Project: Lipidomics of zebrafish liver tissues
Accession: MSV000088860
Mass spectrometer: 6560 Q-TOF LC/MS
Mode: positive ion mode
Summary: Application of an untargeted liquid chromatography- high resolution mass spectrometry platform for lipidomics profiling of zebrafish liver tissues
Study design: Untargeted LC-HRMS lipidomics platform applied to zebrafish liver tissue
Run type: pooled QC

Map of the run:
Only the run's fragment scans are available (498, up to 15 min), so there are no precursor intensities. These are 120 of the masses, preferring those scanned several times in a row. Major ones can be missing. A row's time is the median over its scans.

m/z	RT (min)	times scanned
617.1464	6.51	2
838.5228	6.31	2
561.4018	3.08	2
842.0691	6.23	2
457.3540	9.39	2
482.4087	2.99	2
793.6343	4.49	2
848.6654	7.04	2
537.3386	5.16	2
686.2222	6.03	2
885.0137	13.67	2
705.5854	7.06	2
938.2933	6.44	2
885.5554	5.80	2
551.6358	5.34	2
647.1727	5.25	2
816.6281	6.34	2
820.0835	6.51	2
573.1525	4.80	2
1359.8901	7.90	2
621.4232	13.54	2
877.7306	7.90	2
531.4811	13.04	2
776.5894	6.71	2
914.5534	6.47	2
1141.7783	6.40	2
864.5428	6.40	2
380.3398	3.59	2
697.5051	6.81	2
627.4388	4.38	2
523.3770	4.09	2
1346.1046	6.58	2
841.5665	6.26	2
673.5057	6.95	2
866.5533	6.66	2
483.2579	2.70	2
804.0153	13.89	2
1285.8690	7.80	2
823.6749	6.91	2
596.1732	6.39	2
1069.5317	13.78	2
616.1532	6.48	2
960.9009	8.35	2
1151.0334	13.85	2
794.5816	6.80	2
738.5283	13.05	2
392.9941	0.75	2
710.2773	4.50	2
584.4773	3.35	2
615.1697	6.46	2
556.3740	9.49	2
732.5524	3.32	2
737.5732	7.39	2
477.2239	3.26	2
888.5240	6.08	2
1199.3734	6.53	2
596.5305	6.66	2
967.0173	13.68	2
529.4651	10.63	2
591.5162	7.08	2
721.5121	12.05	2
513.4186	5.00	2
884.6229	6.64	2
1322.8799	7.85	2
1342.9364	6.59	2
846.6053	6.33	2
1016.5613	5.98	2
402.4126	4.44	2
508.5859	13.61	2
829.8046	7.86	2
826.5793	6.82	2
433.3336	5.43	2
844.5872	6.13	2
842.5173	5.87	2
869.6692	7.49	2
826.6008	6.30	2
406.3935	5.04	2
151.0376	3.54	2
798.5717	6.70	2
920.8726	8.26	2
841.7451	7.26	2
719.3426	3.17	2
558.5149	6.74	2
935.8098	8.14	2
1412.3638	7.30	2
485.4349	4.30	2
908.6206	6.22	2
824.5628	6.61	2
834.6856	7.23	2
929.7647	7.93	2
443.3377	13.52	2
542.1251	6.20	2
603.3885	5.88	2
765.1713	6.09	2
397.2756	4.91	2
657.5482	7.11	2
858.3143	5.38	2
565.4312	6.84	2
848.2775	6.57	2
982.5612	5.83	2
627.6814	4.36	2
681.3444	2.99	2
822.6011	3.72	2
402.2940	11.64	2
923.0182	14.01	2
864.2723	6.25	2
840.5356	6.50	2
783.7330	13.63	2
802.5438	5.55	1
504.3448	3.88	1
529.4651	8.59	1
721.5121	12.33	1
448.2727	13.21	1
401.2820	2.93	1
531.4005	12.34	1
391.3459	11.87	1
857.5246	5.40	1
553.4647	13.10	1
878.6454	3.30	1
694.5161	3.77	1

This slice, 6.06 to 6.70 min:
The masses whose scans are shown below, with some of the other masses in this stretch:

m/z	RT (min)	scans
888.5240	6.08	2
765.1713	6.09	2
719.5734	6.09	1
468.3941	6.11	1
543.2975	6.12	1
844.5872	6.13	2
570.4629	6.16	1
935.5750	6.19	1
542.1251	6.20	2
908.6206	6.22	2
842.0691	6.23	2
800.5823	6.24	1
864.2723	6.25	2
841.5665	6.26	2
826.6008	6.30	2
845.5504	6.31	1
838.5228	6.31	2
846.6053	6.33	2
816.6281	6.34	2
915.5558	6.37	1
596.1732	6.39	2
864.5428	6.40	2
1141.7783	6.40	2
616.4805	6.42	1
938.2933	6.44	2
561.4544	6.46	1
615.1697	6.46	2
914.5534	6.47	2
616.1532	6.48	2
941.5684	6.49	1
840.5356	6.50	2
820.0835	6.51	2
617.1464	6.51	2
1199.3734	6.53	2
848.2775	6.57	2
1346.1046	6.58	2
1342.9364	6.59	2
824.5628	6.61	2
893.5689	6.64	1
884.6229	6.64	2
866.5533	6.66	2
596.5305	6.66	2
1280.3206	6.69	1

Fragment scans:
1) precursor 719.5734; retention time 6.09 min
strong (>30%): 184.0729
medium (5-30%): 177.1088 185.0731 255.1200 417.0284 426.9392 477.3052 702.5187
A weak lead: SM 34:1;O3, C39H79N2O7P, [M+H]+. (p = 0.57).
Fragment ions: 184.0729 C5H15NO4P+ | 477.3052 C23H46N2O6P+

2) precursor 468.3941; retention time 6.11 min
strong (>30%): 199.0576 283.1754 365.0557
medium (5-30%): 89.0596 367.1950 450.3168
Best ion formula, uncertain: C24H54NO7+. Much of the strong signal is not assigned to this ion.

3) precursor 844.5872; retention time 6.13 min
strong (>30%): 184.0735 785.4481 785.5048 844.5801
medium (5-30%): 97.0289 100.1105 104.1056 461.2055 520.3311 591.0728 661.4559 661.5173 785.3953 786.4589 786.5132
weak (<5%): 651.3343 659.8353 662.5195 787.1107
Composition C47H84NNaO8P+; not identified further. (p = 0.92). Likely class: Glycerophospholipids. This ion alone may not settle the call.
Fragment ions: 97.0289 C5H5O2+ | 785.5048 C44H75NaO8P+ loss of C3H9N | 844.5801 C47H84NNaO8P+ (precursor)

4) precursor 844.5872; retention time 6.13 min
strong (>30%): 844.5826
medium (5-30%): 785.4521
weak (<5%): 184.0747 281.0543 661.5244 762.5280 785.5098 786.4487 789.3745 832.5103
Composition C47H84NNaO8P+; not identified further. This ion alone may not settle the call.

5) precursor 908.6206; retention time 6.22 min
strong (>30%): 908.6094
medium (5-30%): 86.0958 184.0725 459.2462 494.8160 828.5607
phosphatidylcholine; PC 46:11; C54H86NO8P; [M+H]+.
Fragment ions: 86.0958 C5H12N+ | 184.0725 C5H15NO4P+ | 828.5607 C49H81O8P+• | 908.6094 C54H87NO8P+ (precursor)

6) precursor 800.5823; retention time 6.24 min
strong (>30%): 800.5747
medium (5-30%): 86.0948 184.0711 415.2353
Best ion formula, uncertain: C44H83NO9P+. This scan alone may not settle the call.

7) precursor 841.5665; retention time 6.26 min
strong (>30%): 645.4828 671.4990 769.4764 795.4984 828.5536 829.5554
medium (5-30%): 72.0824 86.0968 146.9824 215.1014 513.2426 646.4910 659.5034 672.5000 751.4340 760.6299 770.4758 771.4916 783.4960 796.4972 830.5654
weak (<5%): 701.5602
Best ion formula, uncertain: C47H80NNaO8P+.

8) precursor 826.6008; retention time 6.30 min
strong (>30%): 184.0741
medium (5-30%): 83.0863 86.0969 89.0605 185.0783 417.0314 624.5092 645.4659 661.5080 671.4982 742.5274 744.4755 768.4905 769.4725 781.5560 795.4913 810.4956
C46H85NO9P+; most likely C46H84NO9P as [M+H]+. No structure assigned. (p = 0.79).
Fragment ions: 83.0863 C6H11+ | 86.0969 C5H12N+ | 184.0741 C5H15NO4P+ | 624.5092 C37H71NO4P+ | 671.4982 C38H72O7P+

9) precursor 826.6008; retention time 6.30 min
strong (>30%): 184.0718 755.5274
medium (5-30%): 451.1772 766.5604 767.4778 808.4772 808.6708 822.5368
Best ion formula, uncertain: C46H85NO9P+.

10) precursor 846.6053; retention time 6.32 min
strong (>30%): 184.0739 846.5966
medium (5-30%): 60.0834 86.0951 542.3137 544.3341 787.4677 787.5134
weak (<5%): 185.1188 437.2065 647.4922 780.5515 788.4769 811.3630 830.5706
Composition C49H85NO8P+; not identified further. (p = 0.91). Likely class: Glycerophospholipids.
Fragment ions: 184.0739 C5H15NO4P+ | 437.2065 C23H34O6P+ | 846.5966 C49H85NO8P+ (precursor)

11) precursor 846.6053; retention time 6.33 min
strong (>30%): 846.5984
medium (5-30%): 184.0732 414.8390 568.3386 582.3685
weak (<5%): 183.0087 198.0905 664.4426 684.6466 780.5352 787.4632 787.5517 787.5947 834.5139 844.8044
Best ion formula, uncertain: C49H85NO8P+. (p = 0.71).
Fragment ions: 184.0732 C5H15NO4P+ | 198.0905 C13H12NO+ | 568.3386 C30H51NO7P+ | 582.3685 C32H55O7P+• | 780.5352 C47H75NO6P+ | 787.5517 C46H78NO7P+• | 846.5984 C49H85NO8P+ (precursor)

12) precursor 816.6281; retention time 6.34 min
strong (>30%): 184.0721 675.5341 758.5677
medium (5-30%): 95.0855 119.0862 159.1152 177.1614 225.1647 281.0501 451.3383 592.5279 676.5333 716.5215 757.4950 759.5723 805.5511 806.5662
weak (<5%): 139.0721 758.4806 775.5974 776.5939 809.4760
Fragments with one fitting formula: 119.0862 C9H11+, 95.0855 C7H11+.

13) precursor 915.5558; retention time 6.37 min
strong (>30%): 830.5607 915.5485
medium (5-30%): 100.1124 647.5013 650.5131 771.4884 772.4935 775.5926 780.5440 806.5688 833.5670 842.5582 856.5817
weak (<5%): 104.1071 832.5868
Fragments with one fitting formula: 104.1071 C5H14NO+, 100.1124 C6H14N+.

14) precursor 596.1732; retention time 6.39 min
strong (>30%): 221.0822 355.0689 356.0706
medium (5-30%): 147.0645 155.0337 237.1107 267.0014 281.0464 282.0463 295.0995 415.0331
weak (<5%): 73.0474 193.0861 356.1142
Reads as siloxane background ion. (p = 0.95)

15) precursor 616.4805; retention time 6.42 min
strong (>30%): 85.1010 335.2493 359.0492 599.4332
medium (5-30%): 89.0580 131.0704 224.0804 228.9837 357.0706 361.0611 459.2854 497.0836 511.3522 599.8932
Fragments with one fitting formula: 131.0704 C6H11O3+, 85.1010 C6H13+.

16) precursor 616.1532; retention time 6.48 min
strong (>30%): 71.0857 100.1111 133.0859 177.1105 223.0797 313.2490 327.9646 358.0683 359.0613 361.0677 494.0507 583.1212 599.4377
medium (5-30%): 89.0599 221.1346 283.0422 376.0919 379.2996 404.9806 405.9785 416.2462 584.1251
Fragments with one fitting formula: 100.1111 C6H14N+, 89.0599 C4H9O2+, 71.0857 C5H11+. Often a marker: 89.0599 (polyethylene glycol unit); isomers are possible.

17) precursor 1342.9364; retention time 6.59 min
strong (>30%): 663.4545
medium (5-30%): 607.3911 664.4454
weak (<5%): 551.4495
Best ion formula, uncertain: C84H130NO8P2+. This ion alone may not settle the call. Much of the strong signal is not assigned to this ion.

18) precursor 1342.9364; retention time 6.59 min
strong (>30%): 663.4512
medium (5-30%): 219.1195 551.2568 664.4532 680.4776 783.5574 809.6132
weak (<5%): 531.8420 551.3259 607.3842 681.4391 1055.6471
Best ion formula, uncertain: C84H130NO8P2+. This ion alone may not settle the call. Much of the strong signal is not assigned to this ion.

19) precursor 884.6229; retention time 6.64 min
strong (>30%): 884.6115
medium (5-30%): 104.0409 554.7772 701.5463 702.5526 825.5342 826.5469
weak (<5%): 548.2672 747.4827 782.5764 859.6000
Best ion formula, uncertain: C50H88NNaO8P+. (p = 0.63).
Fragment ions: 825.5342 C47H79NaO8P+ loss of C3H9N | 826.5469 C47H80NaO8P+• | 859.6000 C48H87NNaO8P+• | 884.6115 C50H88NNaO8P+ (precursor)

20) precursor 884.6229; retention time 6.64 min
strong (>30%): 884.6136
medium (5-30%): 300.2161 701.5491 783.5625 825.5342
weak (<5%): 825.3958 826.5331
Probably PC 42:6, C50H88NO8P, as [M+Na]+. This scan alone may not settle the call. (p = 0.71).
Fragment ions: 825.5342 C47H79NaO8P+ loss of C3H9N | 826.5331 C46H78NNaO8P+ loss of C4H10 | 884.6136 C50H88NNaO8P+ (precursor)

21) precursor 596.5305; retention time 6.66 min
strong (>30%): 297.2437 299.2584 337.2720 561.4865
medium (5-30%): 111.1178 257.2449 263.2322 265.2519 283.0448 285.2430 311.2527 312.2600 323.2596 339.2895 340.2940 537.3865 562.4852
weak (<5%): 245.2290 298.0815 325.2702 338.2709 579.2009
Fragments are those of a diacylglycerol. Mass fits DG 33:2, C36H66O5, as [M+NH4]+.
Fragment ions: 111.1178 C8H15+ | 265.2519 C18H33O+ | 285.2430 C17H33O3+ | 297.2437 C18H33O3+ | 299.2584 C18H35O3+ | 323.2596 C20H35O3+ | 337.2720 C21H37O3+ | 338.2709 C20H36NO3+ | 339.2895 C21H39O3+ | 561.4865 C36H65O4+ loss of H2O + NH3 | 562.4852 C35H64NO4+

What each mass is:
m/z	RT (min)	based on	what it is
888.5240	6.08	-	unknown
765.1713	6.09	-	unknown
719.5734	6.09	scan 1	tentatively SM 34:1;O3, C39H79N2O7P [M+H]+
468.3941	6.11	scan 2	tentatively C24H54NO7+ (the spectrum may be mixed)
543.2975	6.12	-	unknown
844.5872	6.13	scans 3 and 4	probably C47H84NNaO8P+
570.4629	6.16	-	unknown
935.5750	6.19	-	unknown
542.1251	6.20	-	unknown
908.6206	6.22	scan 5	PC 46:11, C54H86NO8P [M+H]+
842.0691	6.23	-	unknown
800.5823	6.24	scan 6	tentatively C44H83NO9P+
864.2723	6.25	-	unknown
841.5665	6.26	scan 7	perhaps an isotope peak of C47H80NNaO8P+
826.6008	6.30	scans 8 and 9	probably C46H84NO9P [M+H]+
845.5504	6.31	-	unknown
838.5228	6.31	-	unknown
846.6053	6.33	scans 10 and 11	C49H85NO8P+
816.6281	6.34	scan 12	unknown
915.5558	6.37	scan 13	unknown
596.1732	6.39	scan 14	probably a siloxane background ion
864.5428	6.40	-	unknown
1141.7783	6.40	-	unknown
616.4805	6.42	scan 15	unknown
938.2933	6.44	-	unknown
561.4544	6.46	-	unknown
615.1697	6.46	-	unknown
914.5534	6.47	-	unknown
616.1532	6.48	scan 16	unknown
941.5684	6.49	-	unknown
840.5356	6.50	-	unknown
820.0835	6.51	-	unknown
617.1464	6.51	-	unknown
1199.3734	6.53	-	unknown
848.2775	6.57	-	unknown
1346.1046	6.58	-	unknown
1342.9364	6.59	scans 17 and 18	tentatively C84H130NO8P2+ (the spectrum may be mixed)
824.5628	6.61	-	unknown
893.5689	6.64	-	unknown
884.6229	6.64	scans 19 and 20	likely PC 42:6, C50H88NO8P [M+Na]+
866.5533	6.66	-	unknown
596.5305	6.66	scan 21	DG 33:2, C36H66O5 [M+NH4]+
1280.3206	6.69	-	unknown